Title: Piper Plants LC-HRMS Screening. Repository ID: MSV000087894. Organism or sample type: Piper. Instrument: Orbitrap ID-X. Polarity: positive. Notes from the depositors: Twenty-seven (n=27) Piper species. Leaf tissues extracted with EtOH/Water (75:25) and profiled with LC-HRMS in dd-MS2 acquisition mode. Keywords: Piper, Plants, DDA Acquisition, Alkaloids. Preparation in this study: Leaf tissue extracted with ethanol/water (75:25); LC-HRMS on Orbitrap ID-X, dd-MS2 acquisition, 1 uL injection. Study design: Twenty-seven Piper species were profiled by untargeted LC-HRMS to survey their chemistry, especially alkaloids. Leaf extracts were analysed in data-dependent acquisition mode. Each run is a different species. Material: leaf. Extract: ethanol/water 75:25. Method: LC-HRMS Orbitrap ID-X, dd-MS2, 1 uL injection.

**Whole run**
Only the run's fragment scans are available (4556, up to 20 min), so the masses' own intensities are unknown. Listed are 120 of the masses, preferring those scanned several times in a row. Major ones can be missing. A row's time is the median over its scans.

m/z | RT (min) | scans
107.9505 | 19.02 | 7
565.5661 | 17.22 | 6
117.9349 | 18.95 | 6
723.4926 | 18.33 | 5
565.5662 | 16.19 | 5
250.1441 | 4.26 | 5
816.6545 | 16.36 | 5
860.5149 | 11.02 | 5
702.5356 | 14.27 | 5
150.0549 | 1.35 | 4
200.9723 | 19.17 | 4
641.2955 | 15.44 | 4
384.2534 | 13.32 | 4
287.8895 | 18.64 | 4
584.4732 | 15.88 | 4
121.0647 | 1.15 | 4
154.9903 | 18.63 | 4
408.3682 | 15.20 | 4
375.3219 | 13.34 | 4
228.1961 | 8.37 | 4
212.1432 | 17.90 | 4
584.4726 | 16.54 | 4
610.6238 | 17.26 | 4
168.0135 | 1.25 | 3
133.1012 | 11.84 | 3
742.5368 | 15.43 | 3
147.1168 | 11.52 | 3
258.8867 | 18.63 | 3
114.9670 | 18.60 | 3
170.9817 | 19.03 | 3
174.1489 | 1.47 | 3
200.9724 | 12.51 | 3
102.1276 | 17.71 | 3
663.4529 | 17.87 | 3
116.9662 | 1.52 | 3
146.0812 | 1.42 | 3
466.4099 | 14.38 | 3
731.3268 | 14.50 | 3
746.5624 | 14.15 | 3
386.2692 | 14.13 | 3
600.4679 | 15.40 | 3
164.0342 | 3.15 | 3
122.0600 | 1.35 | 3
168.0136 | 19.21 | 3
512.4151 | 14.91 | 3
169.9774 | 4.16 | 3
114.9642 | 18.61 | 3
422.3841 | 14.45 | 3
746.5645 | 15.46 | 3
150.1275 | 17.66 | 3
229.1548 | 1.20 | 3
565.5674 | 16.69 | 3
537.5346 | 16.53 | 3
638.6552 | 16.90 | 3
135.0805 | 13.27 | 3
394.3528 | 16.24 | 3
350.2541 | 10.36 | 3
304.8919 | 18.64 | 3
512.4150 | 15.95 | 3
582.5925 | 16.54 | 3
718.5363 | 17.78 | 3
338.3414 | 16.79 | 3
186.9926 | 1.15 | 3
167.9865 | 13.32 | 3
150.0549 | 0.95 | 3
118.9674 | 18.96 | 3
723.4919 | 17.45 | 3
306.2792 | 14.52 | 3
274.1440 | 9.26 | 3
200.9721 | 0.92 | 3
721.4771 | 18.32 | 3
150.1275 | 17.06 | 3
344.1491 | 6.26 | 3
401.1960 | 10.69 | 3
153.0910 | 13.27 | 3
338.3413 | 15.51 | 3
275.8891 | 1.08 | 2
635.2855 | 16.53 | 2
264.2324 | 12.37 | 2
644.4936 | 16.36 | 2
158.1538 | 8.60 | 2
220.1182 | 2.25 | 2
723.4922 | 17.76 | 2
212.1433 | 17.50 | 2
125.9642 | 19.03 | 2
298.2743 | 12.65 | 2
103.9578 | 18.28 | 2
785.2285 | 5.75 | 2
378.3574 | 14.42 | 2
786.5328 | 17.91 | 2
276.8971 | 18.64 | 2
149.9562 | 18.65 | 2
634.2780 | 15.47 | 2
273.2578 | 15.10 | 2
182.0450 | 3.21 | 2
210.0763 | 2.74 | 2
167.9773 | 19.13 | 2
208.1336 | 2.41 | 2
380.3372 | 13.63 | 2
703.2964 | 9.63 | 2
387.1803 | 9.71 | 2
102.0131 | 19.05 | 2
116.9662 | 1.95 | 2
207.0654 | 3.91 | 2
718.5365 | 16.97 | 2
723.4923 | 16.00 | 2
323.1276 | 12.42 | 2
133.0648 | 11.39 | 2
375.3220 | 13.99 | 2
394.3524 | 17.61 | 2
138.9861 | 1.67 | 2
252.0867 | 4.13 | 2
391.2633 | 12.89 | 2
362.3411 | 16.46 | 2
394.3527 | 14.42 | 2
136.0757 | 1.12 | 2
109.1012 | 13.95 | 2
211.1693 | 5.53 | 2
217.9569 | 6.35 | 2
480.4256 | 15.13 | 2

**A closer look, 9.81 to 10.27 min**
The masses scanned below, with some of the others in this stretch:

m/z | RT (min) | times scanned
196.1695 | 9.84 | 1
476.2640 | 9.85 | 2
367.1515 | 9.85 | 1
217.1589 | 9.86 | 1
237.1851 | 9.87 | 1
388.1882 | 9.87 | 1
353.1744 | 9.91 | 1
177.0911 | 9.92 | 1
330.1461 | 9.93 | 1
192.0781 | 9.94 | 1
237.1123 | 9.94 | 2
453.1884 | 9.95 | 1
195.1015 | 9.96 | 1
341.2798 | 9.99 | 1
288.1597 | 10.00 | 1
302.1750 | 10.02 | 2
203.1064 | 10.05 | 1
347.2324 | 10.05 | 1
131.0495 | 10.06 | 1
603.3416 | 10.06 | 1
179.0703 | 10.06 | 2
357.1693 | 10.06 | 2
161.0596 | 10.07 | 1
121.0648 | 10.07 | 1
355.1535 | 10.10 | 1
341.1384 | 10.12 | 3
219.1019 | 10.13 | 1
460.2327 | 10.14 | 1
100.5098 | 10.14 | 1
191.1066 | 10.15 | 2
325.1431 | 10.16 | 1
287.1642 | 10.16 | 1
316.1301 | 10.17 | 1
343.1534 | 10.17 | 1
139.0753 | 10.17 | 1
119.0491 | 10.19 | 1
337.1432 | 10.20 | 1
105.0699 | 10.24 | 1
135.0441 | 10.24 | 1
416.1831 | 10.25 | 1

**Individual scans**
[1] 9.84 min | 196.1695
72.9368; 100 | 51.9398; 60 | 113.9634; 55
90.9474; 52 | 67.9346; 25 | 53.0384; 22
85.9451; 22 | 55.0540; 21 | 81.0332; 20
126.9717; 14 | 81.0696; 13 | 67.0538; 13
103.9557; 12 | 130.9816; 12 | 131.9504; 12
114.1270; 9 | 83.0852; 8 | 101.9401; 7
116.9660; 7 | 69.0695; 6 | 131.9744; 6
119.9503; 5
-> Ion formula probably C12H22NO+. Some main peaks are unassigned, so the spectrum may be mixed.

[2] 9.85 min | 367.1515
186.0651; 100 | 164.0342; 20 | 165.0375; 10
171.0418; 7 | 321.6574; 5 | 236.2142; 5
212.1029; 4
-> Ion formula probably C20H24NaO5+. Confidence 0.53.
Peak formulas, by exact mass:
- 186.0651 C10H11NaO2+•
- 171.0418 C9H8NaO2+
Ranked candidates for C20H24O5 [M+Na]+:
- 0.23 CC=Cc1ccc(OC(C)C(O)c2ccc(O)c(OC)c2)c(OC)c1
- 0.08 C=CCc1ccc(OC(C)C(O)c2ccc(O)c(OC)c2)c(OC)c1
- 0.69 other

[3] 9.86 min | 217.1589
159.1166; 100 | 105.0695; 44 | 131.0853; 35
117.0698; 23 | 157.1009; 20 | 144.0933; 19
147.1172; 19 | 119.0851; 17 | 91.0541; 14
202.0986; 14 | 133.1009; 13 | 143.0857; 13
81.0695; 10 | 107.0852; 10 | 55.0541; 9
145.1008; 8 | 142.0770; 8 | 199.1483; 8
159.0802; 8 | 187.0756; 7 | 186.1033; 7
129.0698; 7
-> The ion is C15H21O+. Confidence 1.00.
Peak formulas, by exact mass:
- 199.1483 C15H19+
- 159.1166 C12H15+
- 159.0802 C11H11O+
- 157.1009 C12H13+
- 147.1172 C11H15+
- 145.1008 C11H13+
- 144.0933 C11H12+•
- 143.0857 C11H11+
- 133.1009 C10H13+
- 131.0853 C10H11+
- 129.0698 C10H9+
- 119.0851 C9H11+
- 117.0698 C9H9+
- 107.0852 C8H11+
- 105.0695 C8H9+
- 91.0541 C7H7+
- 81.0695 C6H9+
- 55.0541 C4H7+

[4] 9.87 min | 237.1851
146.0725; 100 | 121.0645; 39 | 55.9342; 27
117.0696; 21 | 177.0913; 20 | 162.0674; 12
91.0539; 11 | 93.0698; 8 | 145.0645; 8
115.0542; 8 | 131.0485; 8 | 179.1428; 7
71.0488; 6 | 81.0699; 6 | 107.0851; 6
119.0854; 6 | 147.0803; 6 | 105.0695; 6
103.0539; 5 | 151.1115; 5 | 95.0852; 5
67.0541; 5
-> Ion formula probably C15H25O2+. Some main peaks are unassigned, so the spectrum may be mixed.

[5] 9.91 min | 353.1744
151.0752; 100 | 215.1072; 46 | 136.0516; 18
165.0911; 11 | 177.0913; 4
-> The ion is C22H25O4+. Confidence 0.99.
Peak formulas, by exact mass:
- 177.0913 C11H13O2+
- 165.0911 C10H13O2+
- 151.0752 C9H11O2+
- 136.0516 C8H8O2+•

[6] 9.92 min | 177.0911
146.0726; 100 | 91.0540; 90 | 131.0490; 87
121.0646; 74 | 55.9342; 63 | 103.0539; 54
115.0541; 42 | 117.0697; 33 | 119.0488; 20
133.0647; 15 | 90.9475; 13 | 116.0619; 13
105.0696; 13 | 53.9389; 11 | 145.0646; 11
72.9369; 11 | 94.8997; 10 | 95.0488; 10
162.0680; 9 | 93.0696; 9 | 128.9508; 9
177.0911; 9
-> The ion is C11H13O2+. Confidence 1.00.
Peak formulas, by exact mass:
- 177.0911 precursor
- 146.0726 C10H10O+•
- 145.0646 C10H9O+
- 133.0647 C9H9O+
- 131.0490 C9H7O+
- 121.0646 C8H9O+
- 119.0488 C8H7O+
- 117.0697 C9H9+
- 116.0619 C9H8+•
- 115.0541 C9H7+
- 105.0696 C8H9+
- 103.0539 C8H7+
- 95.0488 C6H7O+
- 93.0696 C7H9+
- 91.0540 C7H7+

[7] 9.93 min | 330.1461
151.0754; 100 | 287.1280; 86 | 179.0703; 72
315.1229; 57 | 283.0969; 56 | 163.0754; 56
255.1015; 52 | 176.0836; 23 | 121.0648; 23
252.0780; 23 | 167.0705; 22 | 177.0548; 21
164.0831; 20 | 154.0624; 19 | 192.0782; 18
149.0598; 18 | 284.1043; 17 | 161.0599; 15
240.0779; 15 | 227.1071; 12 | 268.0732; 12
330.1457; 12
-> Neutral losses: C2H6O to 284.1043. Low-mass fragments fit 167.0705 C9H11O3+, 151.0754 C9H11O2+, 121.0648 C8H9O+.

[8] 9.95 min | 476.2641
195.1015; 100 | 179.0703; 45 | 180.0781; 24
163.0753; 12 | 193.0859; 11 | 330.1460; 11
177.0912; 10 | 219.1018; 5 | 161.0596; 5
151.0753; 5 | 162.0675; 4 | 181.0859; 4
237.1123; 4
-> C26H38NO7+; most likely C26H34O7 as [M+NH4]+. No structure assigned. Confidence 0.92.
Peak formulas, by exact mass:
- 330.1460 C19H22O5+•
- 237.1123 C13H17O4+
- 219.1018 C13H15O3+
- 195.1015 C11H15O3+
- 193.0859 C11H13O3+
- 181.0859 C10H13O3+
- 180.0781 C10H12O3+•
- 179.0703 C10H11O3+
- 177.0912 C11H13O2+
- 163.0753 C10H11O2+
- 161.0596 C10H9O2+
- 151.0753 C9H11O2+

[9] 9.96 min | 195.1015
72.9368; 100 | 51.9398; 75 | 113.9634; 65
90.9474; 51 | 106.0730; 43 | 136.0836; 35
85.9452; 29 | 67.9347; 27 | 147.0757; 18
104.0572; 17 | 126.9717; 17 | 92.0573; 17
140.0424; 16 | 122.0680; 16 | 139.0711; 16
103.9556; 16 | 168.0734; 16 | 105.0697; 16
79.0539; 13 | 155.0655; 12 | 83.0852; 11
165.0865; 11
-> Ion formula probably C11H15O3+. Some main peaks are unassigned, so the spectrum may be mixed.

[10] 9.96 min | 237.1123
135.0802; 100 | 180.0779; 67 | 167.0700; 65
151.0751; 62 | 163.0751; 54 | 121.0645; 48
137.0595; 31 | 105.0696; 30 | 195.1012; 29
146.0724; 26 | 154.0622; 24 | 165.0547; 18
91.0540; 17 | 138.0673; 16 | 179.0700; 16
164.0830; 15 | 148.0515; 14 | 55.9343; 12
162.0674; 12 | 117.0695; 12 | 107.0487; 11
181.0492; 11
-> C13H17O4+; most likely C13H16O4 as [M+H]+. No structure assigned. Confidence 0.98.
Peak formulas, by exact mass:
- 195.1012 C11H15O3+
- 181.0492 C9H9O4+
- 180.0779 C10H12O3+•
- 179.0700 C10H11O3+
- 167.0700 C9H11O3+
- 165.0547 C9H9O3+
- 164.0830 C10H12O2+•
- 163.0751 C10H11O2+
- 162.0674 C10H10O2+•
- 154.0622 C8H10O3+•
- 151.0751 C9H11O2+
- 148.0515 C9H8O2+•
- 146.0724 C10H10O+•
- 138.0673 C8H10O2+•
- 137.0595 C8H9O2+
- 135.0802 C9H11O+
- 121.0645 C8H9O+
- 117.0695 C9H9+
- 107.0487 C7H7O+
- 105.0696 C8H9+
- 91.0540 C7H7+

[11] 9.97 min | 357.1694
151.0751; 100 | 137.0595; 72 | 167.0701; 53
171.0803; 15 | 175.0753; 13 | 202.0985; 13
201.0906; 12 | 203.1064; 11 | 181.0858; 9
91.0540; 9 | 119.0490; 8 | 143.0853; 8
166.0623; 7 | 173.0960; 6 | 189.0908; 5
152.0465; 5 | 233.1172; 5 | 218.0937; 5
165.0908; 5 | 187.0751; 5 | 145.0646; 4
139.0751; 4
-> The ion is C21H25O5+. Confidence 1.00.
Peak formulas, by exact mass:
- 233.1172 C14H17O3+
- 203.1064 C13H15O2+
- 202.0985 C13H14O2+•
- 201.0906 C13H13O2+
- 189.0908 C12H13O2+
- 187.0751 C12H11O2+
- 181.0858 C10H13O3+
- 175.0753 C11H11O2+
- 173.0960 C12H13O+
- 171.0803 C12H11O+
- 167.0701 C9H11O3+
- 165.0908 C10H13O2+
- 151.0751 C9H11O2+
- 145.0646 C10H9O+
- 143.0853 C11H11+
- 139.0751 C8H11O2+
- 137.0595 C8H9O2+
- 119.0490 C8H7O+
- 91.0540 C7H7+

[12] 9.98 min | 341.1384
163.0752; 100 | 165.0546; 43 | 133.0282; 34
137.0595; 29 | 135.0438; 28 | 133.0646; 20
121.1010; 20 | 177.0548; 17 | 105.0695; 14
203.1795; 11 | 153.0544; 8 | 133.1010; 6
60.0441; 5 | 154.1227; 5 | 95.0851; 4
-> The ion is C20H21O5+. Confidence 1.00.
Peak formulas, by exact mass:
- 177.0548 C10H9O3+
- 165.0546 C9H9O3+
- 163.0752 C10H11O2+
- 153.0544 C8H9O3+
- 137.0595 C8H9O2+
- 135.0438 C8H7O2+
- 133.1010 C10H13+
- 133.0646 C9H9O+
- 133.0282 C8H5O2+
- 121.1010 C9H13+
- 105.0695 C8H9+
- 95.0851 C7H11+

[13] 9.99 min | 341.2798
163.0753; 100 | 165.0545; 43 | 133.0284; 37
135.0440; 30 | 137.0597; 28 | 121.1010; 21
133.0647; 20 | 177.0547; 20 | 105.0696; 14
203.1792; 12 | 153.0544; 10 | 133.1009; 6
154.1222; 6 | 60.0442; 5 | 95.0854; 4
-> Low-mass fragments fit 154.1222 C9H16NO+, 137.0597 C8H9O2+, 133.1009 C10H13+, 121.1010 C9H13+, 105.0696 C8H9+.

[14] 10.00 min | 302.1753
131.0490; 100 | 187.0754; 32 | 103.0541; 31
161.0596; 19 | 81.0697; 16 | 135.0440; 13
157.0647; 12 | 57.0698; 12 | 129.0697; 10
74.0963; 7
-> The ion is C18H24NO3+. Confidence 1.00. Likely class: Benzodioxoles.
Peak formulas, by exact mass:
- 187.0754 C12H11O2+
- 161.0596 C10H9O2+
- 157.0647 C11H9O+
- 135.0440 C8H7O2+
- 131.0490 C9H7O+
- 129.0697 C10H9+
- 103.0541 C8H7+
- 81.0697 C6H9+
- 74.0963 C4H12N+
- 57.0698 C4H9+

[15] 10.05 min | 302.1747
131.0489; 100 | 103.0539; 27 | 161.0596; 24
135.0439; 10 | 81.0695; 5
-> The ion is C18H24NO3+. Confidence 1.00. Likely class: Benzodioxoles.
Peak formulas, by exact mass:
- 161.0596 C10H9O2+
- 135.0439 C8H7O2+
- 131.0489 C9H7O+
- 103.0539 C8H7+
- 81.0695 C6H9+

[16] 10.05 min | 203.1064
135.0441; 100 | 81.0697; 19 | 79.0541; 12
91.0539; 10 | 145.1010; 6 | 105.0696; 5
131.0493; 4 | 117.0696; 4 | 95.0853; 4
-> The ion is C13H15O2+. Confidence 0.99. Likely class: Benzodioxoles.
Peak formulas, by exact mass:
- 145.1010 C11H13+
- 135.0441 C8H7O2+
- 131.0493 C9H7O+
- 117.0696 C9H9+
- 105.0696 C8H9+
- 95.0853 C7H11+
- 91.0539 C7H7+
- 81.0697 C6H9+
- 79.0541 C6H7+

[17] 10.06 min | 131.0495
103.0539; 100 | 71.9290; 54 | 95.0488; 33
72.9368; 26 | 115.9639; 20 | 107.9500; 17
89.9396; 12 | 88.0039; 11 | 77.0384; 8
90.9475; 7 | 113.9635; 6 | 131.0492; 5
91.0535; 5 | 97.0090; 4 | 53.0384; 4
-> The ion is C9H7O+. Some main peaks are unassigned, so the spectrum may be mixed.

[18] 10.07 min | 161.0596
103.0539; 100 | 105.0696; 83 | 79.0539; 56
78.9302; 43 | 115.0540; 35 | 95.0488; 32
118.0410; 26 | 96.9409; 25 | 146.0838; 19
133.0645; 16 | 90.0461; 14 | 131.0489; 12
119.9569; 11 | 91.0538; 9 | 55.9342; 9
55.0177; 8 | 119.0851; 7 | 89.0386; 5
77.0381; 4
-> The ion is C10H9O2+. Confidence 1.00.
Peak formulas, by exact mass:
- 133.0645 C9H9O+
- 131.0489 C9H7O+
- 118.0410 C8H6O+•
- 115.0540 C9H7+
- 105.0696 C8H9+
- 103.0539 C8H7+
- 95.0488 C6H7O+
- 91.0538 C7H7+
- 90.0461 C7H6+•
- 89.0386 C7H5+
- 79.0539 C6H7+
- 77.0381 C6H5+
- 55.0177 C3H3O+

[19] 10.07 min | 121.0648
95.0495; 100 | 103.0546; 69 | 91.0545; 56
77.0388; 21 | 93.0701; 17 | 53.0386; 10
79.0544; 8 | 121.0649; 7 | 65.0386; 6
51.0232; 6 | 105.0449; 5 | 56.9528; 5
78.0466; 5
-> The ion is C8H9O+. Confidence 1.00.
Peak formulas, by exact mass:
- 121.0649 precursor
- 103.0546 C8H7+
- 95.0495 C6H7O+
- 93.0701 C7H9+
- 91.0545 C7H7+
- 79.0544 C6H7+
- 77.0388 C6H5+
- 65.0386 C5H5+
- 53.0386 C4H5+
- 51.0232 C4H3+

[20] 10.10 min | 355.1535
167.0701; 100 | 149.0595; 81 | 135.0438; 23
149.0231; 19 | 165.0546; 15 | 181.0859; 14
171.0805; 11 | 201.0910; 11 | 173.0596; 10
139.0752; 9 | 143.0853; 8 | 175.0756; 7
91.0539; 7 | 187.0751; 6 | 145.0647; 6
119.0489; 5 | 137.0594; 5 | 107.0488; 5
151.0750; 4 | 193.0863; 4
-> The ion is C21H23O5+. Confidence 1.00.
Peak formulas, by exact mass:
- 201.0910 C13H13O2+
- 193.0863 C11H13O3+
- 187.0751 C12H11O2+
- 181.0859 C10H13O3+
- 175.0756 C11H11O2+
- 173.0596 C11H9O2+
- 171.0805 C12H11O+
- 167.0701 C9H11O3+
- 165.0546 C9H9O3+
- 151.0750 C9H11O2+
- 149.0595 C9H9O2+
- 149.0231 C8H5O3+
- 145.0647 C10H9O+
- 143.0853 C11H11+
- 139.0752 C8H11O2+
- 137.0594 C8H9O2+
- 135.0438 C8H7O2+
- 119.0489 C8H7O+
- 107.0488 C7H7O+
- 91.0539 C7H7+

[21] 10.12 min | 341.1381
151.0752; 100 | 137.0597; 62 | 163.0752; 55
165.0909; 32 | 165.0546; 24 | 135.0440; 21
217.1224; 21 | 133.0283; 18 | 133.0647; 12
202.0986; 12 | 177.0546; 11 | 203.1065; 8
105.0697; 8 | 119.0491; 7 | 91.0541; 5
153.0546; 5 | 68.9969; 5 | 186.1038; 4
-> The ion is C20H21O5+. Confidence 1.00.
Peak formulas, by exact mass:
- 217.1224 C14H17O2+
- 203.1065 C13H15O2+
- 202.0986 C13H14O2+•
- 177.0546 C10H9O3+
- 165.0909 C10H13O2+
- 165.0546 C9H9O3+
- 163.0752 C10H11O2+
- 153.0546 C8H9O3+
- 151.0752 C9H11O2+
- 137.0597 C8H9O2+
- 135.0440 C8H7O2+
- 133.0647 C9H9O+
- 133.0283 C8H5O2+
- 119.0491 C8H7O+
- 105.0697 C8H9+
- 91.0541 C7H7+
- 68.9969 C3HO2+

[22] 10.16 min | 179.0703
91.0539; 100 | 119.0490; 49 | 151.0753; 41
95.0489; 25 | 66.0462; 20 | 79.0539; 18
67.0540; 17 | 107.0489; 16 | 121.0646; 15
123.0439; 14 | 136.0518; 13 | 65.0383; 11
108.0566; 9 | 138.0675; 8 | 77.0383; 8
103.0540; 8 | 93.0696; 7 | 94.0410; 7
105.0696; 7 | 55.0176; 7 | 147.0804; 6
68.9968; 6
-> The ion is C10H11O3+. Confidence 1.00.
Peak formulas, by exact mass:
- 151.0753 C9H11O2+
- 136.0518 C8H8O2+•
- 123.0439 C7H7O2+
- 121.0646 C8H9O+
- 119.0490 C8H7O+
- 107.0489 C7H7O+
- 105.0696 C8H9+
- 103.0540 C8H7+
- 95.0489 C6H7O+
- 93.0696 C7H9+
- 91.0539 C7H7+
- 79.0539 C6H7+
- 77.0383 C6H5+
- 68.9968 C3HO2+
- 67.0540 C5H7+
- 65.0383 C5H5+
- 55.0176 C3H3O+

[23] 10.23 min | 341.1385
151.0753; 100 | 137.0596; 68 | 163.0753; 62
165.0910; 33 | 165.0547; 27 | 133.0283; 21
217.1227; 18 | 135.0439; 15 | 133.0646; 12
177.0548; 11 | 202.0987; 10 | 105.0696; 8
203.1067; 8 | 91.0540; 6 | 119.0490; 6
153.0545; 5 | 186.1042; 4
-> The ion is C20H21O5+. Confidence 1.00.
Peak formulas, by exact mass:
- 217.1227 C14H17O2+
- 203.1067 C13H15O2+
- 202.0987 C13H14O2+•
- 177.0548 C10H9O3+
- 165.0910 C10H13O2+
- 165.0547 C9H9O3+
- 163.0753 C10H11O2+
- 153.0545 C8H9O3+
- 151.0753 C9H11O2+
- 137.0596 C8H9O2+
- 135.0439 C8H7O2+
- 133.0646 C9H9O+
- 133.0283 C8H5O2+
- 119.0490 C8H7O+
- 105.0696 C8H9+
- 91.0540 C7H7+

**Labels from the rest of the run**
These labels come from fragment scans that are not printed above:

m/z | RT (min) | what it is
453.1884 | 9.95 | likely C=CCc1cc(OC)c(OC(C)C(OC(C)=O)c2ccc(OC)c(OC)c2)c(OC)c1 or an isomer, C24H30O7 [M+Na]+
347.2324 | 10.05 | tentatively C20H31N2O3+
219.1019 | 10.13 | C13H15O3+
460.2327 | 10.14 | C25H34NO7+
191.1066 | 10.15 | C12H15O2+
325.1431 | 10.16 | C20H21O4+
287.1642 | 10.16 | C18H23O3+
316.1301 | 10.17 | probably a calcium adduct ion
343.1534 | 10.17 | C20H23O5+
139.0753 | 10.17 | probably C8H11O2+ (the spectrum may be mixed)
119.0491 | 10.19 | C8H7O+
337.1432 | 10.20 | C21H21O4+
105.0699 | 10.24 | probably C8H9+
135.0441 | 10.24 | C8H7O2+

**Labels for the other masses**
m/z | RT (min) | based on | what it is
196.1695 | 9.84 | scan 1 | tentatively C12H22NO+ (the spectrum may be mixed)
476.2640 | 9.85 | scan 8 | probably C26H34O7 [M+NH4]+
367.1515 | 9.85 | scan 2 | tentatively C20H24NaO5+
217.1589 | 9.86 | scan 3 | C15H21O+
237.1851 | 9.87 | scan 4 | tentatively C15H25O2+ (the spectrum may be mixed)
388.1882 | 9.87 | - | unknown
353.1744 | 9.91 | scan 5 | C22H25O4+
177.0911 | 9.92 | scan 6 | C11H13O2+
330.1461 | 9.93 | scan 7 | unknown
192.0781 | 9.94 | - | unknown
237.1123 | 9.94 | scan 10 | probably C13H16O4 [M+H]+
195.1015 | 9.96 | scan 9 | tentatively C11H15O3+ (the spectrum may be mixed)
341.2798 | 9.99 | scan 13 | unknown
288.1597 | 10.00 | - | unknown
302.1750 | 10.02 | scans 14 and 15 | C18H24NO3+
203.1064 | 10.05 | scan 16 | C13H15O2+
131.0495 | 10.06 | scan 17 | probably C9H7O+ (the spectrum may be mixed)
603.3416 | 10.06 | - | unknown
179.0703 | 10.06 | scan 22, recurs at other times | C10H11O3+ (perhaps background, or a peak's tail)
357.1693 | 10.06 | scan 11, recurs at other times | C21H25O5+ (perhaps background, or a peak's tail)
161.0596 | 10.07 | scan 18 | C10H9O2+
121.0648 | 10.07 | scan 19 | C8H9O+
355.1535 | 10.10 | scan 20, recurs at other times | C21H23O5+ (perhaps background, or a peak's tail)
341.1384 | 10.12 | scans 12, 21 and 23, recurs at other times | C20H21O5+ (perhaps background, or a peak's tail)
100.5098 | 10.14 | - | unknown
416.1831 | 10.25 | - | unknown